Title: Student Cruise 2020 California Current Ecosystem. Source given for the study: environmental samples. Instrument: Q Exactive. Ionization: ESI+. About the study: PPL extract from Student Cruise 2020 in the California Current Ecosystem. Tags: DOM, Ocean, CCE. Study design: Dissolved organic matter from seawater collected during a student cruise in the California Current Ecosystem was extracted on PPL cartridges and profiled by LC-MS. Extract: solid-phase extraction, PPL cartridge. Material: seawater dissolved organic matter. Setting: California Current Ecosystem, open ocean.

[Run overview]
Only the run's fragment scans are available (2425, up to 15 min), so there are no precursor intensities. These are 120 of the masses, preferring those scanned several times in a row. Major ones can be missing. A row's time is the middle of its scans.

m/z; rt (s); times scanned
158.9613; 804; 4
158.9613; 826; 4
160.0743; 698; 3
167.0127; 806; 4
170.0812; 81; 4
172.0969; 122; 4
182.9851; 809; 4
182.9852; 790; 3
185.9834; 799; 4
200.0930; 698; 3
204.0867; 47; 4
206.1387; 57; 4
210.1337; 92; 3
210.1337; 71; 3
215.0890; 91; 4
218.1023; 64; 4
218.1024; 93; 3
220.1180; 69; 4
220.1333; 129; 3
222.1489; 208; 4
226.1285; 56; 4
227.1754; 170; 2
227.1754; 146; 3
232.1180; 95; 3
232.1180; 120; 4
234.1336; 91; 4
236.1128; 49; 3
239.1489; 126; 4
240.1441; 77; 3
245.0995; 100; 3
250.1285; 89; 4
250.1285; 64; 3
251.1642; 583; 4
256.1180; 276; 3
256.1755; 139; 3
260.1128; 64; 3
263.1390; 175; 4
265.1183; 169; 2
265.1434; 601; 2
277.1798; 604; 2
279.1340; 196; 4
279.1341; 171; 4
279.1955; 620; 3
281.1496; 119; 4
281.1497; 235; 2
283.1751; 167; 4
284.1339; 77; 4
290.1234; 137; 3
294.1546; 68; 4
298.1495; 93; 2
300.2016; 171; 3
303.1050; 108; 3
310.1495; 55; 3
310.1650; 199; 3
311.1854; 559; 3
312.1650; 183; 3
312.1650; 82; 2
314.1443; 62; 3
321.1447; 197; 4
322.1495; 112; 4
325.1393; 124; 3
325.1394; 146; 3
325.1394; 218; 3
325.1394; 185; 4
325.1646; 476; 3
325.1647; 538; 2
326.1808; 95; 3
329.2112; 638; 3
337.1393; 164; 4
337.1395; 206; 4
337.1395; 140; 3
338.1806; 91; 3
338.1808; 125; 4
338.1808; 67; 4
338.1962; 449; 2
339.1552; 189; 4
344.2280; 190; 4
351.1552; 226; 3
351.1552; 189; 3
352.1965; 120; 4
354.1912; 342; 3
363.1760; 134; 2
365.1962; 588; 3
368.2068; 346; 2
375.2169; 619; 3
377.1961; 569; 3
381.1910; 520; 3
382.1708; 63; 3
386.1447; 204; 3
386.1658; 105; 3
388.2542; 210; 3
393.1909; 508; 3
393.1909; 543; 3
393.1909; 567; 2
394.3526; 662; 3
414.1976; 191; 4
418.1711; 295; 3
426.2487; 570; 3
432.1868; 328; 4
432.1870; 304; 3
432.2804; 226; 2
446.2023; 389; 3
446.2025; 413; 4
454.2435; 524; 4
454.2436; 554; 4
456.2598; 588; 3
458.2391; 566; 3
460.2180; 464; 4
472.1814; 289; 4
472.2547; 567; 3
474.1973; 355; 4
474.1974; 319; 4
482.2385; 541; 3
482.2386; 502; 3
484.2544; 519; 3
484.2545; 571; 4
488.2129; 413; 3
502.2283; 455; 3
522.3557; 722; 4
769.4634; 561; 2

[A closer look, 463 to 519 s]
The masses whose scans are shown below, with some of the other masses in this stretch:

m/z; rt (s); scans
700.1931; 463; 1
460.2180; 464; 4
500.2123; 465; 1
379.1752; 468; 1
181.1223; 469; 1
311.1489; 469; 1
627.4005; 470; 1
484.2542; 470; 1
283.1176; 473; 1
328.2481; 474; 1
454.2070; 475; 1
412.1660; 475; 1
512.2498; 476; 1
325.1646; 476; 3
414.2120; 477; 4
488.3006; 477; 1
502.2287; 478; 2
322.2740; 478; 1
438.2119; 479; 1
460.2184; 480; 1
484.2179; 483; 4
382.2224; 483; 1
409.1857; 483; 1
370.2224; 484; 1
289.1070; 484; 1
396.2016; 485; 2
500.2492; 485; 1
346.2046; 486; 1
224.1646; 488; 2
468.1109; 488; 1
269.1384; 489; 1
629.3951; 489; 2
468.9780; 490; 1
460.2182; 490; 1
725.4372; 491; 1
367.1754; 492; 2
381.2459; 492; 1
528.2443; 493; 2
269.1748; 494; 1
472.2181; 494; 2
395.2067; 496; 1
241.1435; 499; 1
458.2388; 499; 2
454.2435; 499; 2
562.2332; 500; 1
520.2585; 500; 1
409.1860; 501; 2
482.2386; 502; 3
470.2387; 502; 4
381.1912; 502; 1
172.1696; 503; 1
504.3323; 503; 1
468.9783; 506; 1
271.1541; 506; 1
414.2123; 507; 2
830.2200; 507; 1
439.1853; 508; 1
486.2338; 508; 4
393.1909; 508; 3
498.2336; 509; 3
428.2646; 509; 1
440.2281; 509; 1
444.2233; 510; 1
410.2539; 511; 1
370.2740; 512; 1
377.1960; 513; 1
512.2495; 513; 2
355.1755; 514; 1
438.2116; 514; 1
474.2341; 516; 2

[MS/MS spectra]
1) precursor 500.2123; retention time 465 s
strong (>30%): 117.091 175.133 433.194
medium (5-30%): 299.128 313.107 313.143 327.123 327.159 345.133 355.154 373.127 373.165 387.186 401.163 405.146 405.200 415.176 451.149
Low-mass fragments fit 117.091 C6H13O2+.

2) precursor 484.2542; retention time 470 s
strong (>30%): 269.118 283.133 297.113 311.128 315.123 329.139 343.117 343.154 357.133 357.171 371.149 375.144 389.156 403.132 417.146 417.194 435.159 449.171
Tentative composition C24H38NO9+. This ion alone may not settle the call. Some main peaks are unassigned, so the spectrum may be mixed.

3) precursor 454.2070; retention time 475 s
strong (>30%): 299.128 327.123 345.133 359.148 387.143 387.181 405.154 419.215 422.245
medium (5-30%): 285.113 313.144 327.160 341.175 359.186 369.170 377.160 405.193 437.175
Likely formula C22H28O9 ([M+NH4]+, ion C22H32NO9+). Estimated probability 0.94.
Peak assignments:
- 313.144: C19H21O4+
- 327.123: C19H19O5+
- 327.160: C20H23O4+
- 341.175: C21H25O4+
- 345.133: C19H21O6+
- 359.148: C20H23O6+
- 359.186: C21H27O5+ (loss of CH5NO4)
- 377.160: C20H25O7+ (loss of C2H7NO2)
- 405.154: C21H25O8+

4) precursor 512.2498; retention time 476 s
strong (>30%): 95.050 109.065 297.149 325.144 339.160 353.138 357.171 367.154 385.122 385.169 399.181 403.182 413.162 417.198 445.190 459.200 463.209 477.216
The ion is C25H38NO10+.

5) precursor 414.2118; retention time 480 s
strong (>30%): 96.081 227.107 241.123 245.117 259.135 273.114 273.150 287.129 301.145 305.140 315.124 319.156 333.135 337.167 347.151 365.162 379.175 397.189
The ion is C20H32NO8+.

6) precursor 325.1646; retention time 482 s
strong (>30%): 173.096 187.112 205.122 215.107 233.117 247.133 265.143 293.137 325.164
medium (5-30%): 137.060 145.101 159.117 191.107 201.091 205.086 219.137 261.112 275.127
Likely formula C17H24O6 ([M+H]+, ion C17H25O6+). Estimated probability 0.87.
Peak assignments:
- 137.060: C8H9O2+
- 145.101: C11H13+
- 159.117: C12H15+
- 173.096: C12H13O+
- 187.112: C13H15O+
- 191.107: C12H15O2+
- 205.086: C12H13O3+
- 205.122: C13H17O2+
- 215.107: C14H15O2+
- 233.117: C14H17O3+ (loss of C3H8O3)
- 247.133: C15H19O3+ (loss of C2H6O3)
- 261.112: C15H17O4+
- 265.143: C15H21O4+ (loss of C2H4O2)
- 325.164: C17H25O6+ (precursor)

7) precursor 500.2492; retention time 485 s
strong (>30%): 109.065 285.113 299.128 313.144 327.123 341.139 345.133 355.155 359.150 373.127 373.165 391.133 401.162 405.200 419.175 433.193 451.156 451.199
Tentative composition C24H38NO10+.

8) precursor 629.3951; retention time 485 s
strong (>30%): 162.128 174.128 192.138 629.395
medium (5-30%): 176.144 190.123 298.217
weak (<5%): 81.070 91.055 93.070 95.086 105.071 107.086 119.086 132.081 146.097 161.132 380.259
Ranked ion formulas (unconfirmed): C39H53N2O5+ 0.32. Low-mass fragments fit 174.128 C12H16N+, 162.128 C11H16N+, 119.086 C9H11+, 107.086 C8H11+, 95.086 C7H11+, 93.070 C7H9+.

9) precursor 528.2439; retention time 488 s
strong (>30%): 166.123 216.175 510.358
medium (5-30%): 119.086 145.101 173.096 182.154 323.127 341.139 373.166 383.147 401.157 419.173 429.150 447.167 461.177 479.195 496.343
Tentative composition C25H38NO11+.

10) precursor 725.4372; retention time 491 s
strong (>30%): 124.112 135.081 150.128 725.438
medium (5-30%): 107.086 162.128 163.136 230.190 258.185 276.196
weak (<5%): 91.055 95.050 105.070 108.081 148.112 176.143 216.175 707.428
Ranked ion formulas (unconfirmed): C41H61N2O9+ 0.48. Low-mass fragments fit 162.128 C11H16N+, 150.128 C10H16N+, 148.112 C10H14N+, 135.081 C9H11O+, 124.112 C8H14N+, 107.086 C8H11+.

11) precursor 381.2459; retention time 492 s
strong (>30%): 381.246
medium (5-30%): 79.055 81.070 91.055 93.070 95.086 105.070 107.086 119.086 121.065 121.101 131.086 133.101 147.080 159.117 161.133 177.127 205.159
Ranked ion formulas (unconfirmed): C22H37O3S+ 0.53. If C22H37O3S+: assigned product ions: 205.159 C14H21O+, 177.127 C12H17O+, 161.133 C12H17+, 159.117 C12H15+, 147.080 C10H11O+, 133.101 C10H13+, 131.086 C10H11+, 121.101 C9H13+, 121.065 C8H9O+, 119.086 C9H11+, 107.086 C8H11+, 105.070 C8H9+, 95.086 C7H11+, 93.070 C7H9+, 91.055 C7H7+, 81.070 C6H9+, 79.055 C6H7+.

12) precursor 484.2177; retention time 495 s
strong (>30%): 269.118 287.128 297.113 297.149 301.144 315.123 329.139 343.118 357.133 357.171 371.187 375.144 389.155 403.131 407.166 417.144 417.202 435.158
The ion is C23H34NO10+. This scan alone may not settle the call. Estimated probability 0.98.
Peak assignments:
- 287.128: C17H19O4+
- 301.144: C18H21O4+
- 357.133: C20H21O6+
- 357.171: C21H25O5+
- 371.187: C22H27O5+
- 375.144: C20H23O7+
- 417.202: C19H31NO9+•

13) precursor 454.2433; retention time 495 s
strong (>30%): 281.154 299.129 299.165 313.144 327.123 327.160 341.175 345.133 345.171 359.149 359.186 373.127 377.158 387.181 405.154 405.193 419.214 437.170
Likely formula C23H32O8 ([M+NH4]+, ion C23H36NO8+).

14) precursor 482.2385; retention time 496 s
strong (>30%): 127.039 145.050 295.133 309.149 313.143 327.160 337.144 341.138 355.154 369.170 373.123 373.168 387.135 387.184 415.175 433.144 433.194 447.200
The ion is C24H36NO9+.

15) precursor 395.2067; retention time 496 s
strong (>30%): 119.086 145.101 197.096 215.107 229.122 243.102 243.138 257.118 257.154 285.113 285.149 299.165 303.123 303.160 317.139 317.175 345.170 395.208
Likely formula C21H30O7 ([M+H]+, ion C21H31O7+). Estimated probability 0.87.
Peak assignments:
- 119.086: C9H11+
- 145.101: C11H13+
- 197.096: C14H13O+
- 215.107: C14H15O2+
- 229.122: C15H17O2+
- 243.138: C16H19O2+
- 257.154: C17H21O2+
- 285.149: C18H21O3+
- 299.165: C19H23O3+
- 303.160: C18H23O4+ (loss of C3H8O3)
- 317.139: C18H21O5+
- 317.175: C19H25O4+ (loss of C2H6O3)
- 345.170: C20H25O5+
- 395.208: C21H31O7+ (precursor)

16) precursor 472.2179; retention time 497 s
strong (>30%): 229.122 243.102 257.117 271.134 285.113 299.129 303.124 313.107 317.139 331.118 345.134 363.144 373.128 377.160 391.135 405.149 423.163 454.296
Likely formula C22H30O10 ([M+NH4]+, ion C22H34NO10+). Estimated probability 0.95.
Peak assignments:
- 229.122: C15H17O2+
- 243.102: C15H15O3+
- 257.117: C16H17O3+
- 345.134: C19H21O6+
- 363.144: C19H23O7+
- 373.128: C20H21O7+
- 377.160: C20H25O7+

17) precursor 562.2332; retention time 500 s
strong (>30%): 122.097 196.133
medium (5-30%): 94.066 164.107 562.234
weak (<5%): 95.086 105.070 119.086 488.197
Ranked ion formulas (unconfirmed): C21H40NO16+ 0.61. If C21H40NO16+: fragments: 196.133 C11H18NO2+, 164.107 C10H14NO+, 122.097 C8H12N+, 95.086 C7H11+, 94.066 C6H8N+.

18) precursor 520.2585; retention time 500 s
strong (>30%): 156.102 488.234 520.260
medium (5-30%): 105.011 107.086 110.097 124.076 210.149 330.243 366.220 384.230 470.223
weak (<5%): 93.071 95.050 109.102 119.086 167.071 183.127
Tentative composition C26H44Cl2NO5+. Estimated probability 0.67.
Peak assignments:
- 93.071: C7H9+
- 95.050: C6H7O+
- 105.011: C4H6ClO+
- 107.086: C8H11+
- 110.097: C7H12N+
- 119.086: C9H11+
- 124.076: C7H10NO+
- 156.102: C8H14NO2+
- 167.071: C9H11O3+
- 210.149: C12H20NO2+
- 366.220: C21H33ClNO2+
- 384.230: C21H35ClNO3+
- 470.223: C25H38Cl2NO3+
- 488.234: C25H40Cl2NO4+ (loss of CH4O)
- 520.260: C26H44Cl2NO5+ (precursor)

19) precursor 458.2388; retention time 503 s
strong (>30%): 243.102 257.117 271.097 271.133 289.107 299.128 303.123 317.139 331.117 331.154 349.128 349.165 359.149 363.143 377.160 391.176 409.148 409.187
Likely formula C22H32O9 ([M+NH4]+, ion C22H36NO9+).

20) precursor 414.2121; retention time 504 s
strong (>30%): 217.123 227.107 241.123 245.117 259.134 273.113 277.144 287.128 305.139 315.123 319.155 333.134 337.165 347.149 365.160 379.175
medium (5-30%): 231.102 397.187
The ion is C20H32NO8+. Estimated probability 1.00.
Peak assignments:
- 217.123: C14H17O2+
- 227.107: C15H15O2+
- 277.144: C16H21O4+
- 287.128: C17H19O4+
- 305.139: C17H21O5+
- 315.123: C18H19O5+
- 319.155: C18H23O5+
- 333.134: C18H21O6+
- 337.165: C18H25O6+ (loss of C2H7NO2)
- 347.149: C19H23O6+
- 365.160: C19H25O7+
- 379.175: C20H27O7+ (loss of H2O + NH3)
- 397.187: C20H29O8+ (loss of NH3)

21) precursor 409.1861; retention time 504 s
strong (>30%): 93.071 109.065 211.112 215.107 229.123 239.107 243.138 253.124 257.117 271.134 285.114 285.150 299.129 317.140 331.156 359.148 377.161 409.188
Likely formula C21H28O8 ([M+H]+, ion C21H29O8+). Estimated probability 0.95.
Peak assignments:
- 93.071: C7H9+
- 109.065: C7H9O+
- 211.112: C15H15O+
- 215.107: C14H15O2+
- 229.123: C15H17O2+
- 243.138: C16H19O2+
- 257.117: C16H17O3+
- 271.134: C17H19O3+
- 285.150: C18H21O3+
- 299.129: C18H19O4+
- 317.140: C18H21O5+ (loss of C3H8O3)
- 331.156: C19H23O5+ (loss of C2H6O3)
- 359.148: C20H23O6+
- 377.161: C20H25O7+ (loss of CH4O)
- 409.188: C21H29O8+ (precursor)

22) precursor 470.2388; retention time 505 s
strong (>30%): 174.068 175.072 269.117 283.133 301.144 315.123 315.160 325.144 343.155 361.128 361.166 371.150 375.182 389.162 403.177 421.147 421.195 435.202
The ion is C23H36NO9+. Estimated probability 0.98.
Peak assignments:
- 174.068: C11H10O2+•
- 325.144: C20H21O4+
- 343.155: C20H23O5+
- 361.166: C20H25O6+
- 371.150: C21H23O6+
- 375.182: C21H27O6+
- 403.177: C22H27O7+
- 435.202: C23H31O8+ (loss of H2O + NH3)

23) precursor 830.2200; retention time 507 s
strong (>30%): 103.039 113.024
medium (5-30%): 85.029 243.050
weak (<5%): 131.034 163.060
Low-mass fragments fit 113.024 C5H5O3+, 103.039 C4H7O3+, 85.029 C4H5O2+.

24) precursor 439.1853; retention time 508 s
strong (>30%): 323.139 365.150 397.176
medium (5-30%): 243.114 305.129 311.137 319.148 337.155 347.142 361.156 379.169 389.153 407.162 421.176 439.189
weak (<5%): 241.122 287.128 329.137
Likely formula C24H26N2O6 ([M+H]+, ion C24H27N2O6+). Estimated probability 0.86.
Peak assignments:
- 243.114: C14H15N2O2+
- 287.128: C17H19O4+
- 305.129: C19H17N2O2+
- 311.137: C15H21NO6+•
- 323.139: C19H19N2O3+
- 337.155: C20H21N2O3+
- 361.156: C22H21N2O3+ (loss of C2H6O3)
- 365.150: C21H21N2O4+ (loss of C3H6O2)
- 397.176: C22H25N2O5+ (loss of C2H2O)
- 407.162: C23H23N2O5+ (loss of CH4O)
- 421.176: C24H25N2O5+ (loss of H2O)
- 439.189: C24H27N2O6+ (precursor)

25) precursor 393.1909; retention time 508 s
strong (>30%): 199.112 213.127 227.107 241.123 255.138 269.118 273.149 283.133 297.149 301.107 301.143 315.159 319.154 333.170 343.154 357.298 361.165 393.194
The ion is C21H29O7+. Estimated probability 1.00.
Peak assignments:
- 199.112: C14H15O+
- 213.127: C15H17O+
- 227.107: C15H15O2+
- 241.123: C16H17O2+
- 255.138: C17H19O2+
- 273.149: C17H21O3+
- 283.133: C18H19O3+
- 297.149: C19H21O3+
- 301.143: C18H21O4+ (loss of C3H8O3)
- 315.159: C19H23O4+ (loss of C2H6O3)
- 319.154: C18H23O5+ (loss of C3H6O2)
- 333.170: C19H25O5+ (loss of C2H4O2)
- 343.154: C20H23O5+
- 361.165: C20H25O6+ (loss of CH4O)
- 393.194: C21H29O7+ (precursor)

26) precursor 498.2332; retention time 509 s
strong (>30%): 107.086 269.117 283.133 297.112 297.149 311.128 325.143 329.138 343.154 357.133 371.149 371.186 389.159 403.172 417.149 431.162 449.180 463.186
Likely formula C24H32O10 ([M+NH4]+, ion C24H36NO10+). Estimated probability 0.79.
Peak assignments:
- 107.086: C8H11+
- 269.117: C17H17O3+
- 371.149: C21H23O6+
- 371.186: C22H27O5+
- 389.159: C21H25O7+
- 449.180: C23H29O9+

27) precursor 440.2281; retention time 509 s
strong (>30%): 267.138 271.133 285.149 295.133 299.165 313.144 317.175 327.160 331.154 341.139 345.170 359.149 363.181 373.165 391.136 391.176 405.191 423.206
Likely formula C22H30O8 ([M+NH4]+, ion C22H34NO8+). Estimated probability 0.98.
Peak assignments:
- 295.133: C19H19O3+
- 299.165: C19H23O3+
- 313.144: C19H21O4+
- 317.175: C19H25O4+
- 327.160: C20H23O4+
- 331.154: C19H23O5+
- 341.139: C20H21O5+
- 345.170: C20H25O5+
- 359.149: C20H23O6+
- 363.181: C20H27O6+ (loss of C2H7NO2)
- 373.165: C21H25O6+
- 391.176: C21H27O7+
- 405.191: C22H29O7+ (loss of H2O + NH3)

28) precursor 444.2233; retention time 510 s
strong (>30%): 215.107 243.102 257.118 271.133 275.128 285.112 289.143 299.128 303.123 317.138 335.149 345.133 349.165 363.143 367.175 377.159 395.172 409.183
Likely formula C21H30O9 ([M+NH4]+, ion C21H34NO9+). Estimated probability 0.97.
Peak assignments:
- 215.107: C14H15O2+
- 243.102: C15H15O3+
- 299.128: C18H19O4+
- 317.138: C18H21O5+
- 335.149: C18H23O6+
- 345.133: C19H21O6+
- 349.165: C19H25O6+
- 363.143: C19H23O7+
- 367.175: C19H27O7+ (loss of C2H7NO2)
- 377.159: C20H25O7+
- 395.172: C20H27O8+

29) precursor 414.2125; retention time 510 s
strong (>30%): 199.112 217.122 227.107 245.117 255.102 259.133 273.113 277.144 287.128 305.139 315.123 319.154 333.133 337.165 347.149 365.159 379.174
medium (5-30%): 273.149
Likely formula C20H28O8 ([M+NH4]+, ion C20H32NO8+). Estimated probability 0.97.
Peak assignments:
- 199.112: C14H15O+
- 217.122: C14H17O2+
- 227.107: C15H15O2+
- 273.149: C17H21O3+
- 277.144: C16H21O4+
- 287.128: C17H19O4+
- 305.139: C17H21O5+
- 315.123: C18H19O5+
- 319.154: C18H23O5+
- 333.133: C18H21O6+
- 337.165: C18H25O6+ (loss of C2H7NO2)
- 347.149: C19H23O6+
- 365.159: C19H25O7+

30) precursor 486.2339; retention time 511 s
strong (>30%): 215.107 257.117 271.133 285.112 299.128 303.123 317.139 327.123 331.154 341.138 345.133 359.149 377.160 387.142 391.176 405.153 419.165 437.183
Likely formula C23H32O10 ([M+NH4]+, ion C23H36NO10+). Estimated probability 0.96.
Peak assignments:
- 215.107: C14H15O2+
- 257.117: C16H17O3+
- 341.138: C20H21O5+
- 359.149: C20H23O6+
- 377.160: C20H25O7+
- 391.176: C21H27O7+
- 437.183: C22H29O9+

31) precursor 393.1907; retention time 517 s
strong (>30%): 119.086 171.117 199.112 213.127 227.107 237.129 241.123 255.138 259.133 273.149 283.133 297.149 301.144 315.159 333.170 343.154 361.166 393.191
Likely formula C21H28O7 ([M+H]+, ion C21H29O7+). Estimated probability 0.86.
Peak assignments:
- 119.086: C9H11+
- 171.117: C13H15+
- 199.112: C14H15O+
- 213.127: C15H17O+
- 227.107: C15H15O2+
- 241.123: C16H17O2+
- 255.138: C17H19O2+
- 259.133: C16H19O3+
- 273.149: C17H21O3+
- 283.133: C18H19O3+
- 297.149: C19H21O3+
- 301.144: C18H21O4+ (loss of C3H8O3)
- 315.159: C19H23O4+ (loss of C2H6O3)
- 333.170: C19H25O5+ (loss of C2H4O2)
- 343.154: C20H23O5+
- 361.166: C20H25O6+ (loss of CH4O)
- 393.191: C21H29O7+ (precursor)

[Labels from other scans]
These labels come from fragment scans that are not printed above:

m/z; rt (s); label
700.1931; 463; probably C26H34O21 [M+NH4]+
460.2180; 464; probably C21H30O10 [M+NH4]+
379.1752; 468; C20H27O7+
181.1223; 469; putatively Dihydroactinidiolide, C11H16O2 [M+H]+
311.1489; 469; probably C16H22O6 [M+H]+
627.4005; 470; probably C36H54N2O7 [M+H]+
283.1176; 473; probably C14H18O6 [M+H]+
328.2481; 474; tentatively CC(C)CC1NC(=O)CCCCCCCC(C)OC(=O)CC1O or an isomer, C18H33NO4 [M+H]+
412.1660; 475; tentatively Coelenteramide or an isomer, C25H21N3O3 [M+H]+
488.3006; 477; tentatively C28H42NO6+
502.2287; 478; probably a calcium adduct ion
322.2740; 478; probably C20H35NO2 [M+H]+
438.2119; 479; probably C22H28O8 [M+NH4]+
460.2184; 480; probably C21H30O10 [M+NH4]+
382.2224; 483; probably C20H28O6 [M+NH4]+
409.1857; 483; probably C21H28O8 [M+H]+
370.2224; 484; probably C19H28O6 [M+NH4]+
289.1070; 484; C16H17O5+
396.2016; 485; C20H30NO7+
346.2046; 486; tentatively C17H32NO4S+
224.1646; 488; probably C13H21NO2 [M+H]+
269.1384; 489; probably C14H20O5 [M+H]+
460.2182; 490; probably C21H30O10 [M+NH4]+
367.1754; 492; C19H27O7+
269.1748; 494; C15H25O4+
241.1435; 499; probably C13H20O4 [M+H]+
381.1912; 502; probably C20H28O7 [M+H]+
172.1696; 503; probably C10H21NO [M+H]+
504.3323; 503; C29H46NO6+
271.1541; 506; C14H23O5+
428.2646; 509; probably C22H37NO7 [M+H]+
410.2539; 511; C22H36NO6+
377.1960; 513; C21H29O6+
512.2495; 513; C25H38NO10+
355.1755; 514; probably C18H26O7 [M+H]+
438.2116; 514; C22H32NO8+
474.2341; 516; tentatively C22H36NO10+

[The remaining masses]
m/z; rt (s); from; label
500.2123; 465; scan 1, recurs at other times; no label (perhaps background, or a peak's tail)
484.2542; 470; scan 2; tentatively C24H38NO9+ (the spectrum may be mixed)
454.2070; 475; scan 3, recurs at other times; probably C22H28O9 [M+NH4]+ (perhaps background, or a peak's tail)
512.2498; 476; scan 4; probably C25H38NO10+
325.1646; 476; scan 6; probably C17H24O6 [M+H]+
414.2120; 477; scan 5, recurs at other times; probably C20H32NO8+ (perhaps background, or a peak's tail)
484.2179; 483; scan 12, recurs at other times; probably C23H34NO10+ (perhaps background, or a peak's tail)
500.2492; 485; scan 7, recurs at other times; tentatively C24H38NO10+ (perhaps background, or a peak's tail)
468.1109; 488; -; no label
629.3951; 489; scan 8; no label
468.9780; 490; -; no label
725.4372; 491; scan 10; no label
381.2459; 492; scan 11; no label
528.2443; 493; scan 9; tentatively C25H38NO11+
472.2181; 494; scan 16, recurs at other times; probably C22H30O10 [M+NH4]+ (perhaps background, or a peak's tail)
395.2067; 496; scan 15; probably C21H30O7 [M+H]+
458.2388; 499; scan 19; probably C22H32O9 [M+NH4]+
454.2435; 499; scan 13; probably C23H32O8 [M+NH4]+
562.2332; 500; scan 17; no label
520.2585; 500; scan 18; tentatively C26H44Cl2NO5+
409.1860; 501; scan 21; probably C21H28O8 [M+H]+
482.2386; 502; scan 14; probably C24H36NO9+
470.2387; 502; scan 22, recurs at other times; C23H36NO9+ (perhaps background, or a peak's tail)
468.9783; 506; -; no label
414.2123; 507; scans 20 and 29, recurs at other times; probably C20H28O8 [M+NH4]+ (perhaps background, or a peak's tail)
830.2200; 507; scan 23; no label
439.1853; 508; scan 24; probably C24H26N2O6 [M+H]+
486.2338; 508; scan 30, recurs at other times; probably C23H32O10 [M+NH4]+ (perhaps background, or a peak's tail)
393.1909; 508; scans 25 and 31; probably C21H28O7 [M+H]+
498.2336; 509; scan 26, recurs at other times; probably C24H32O10 [M+NH4]+ (perhaps background, or a peak's tail)
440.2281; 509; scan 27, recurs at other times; probably C22H30O8 [M+NH4]+ (perhaps background, or a peak's tail)
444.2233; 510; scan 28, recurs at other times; probably C21H30O9 [M+NH4]+ (perhaps background, or a peak's tail)
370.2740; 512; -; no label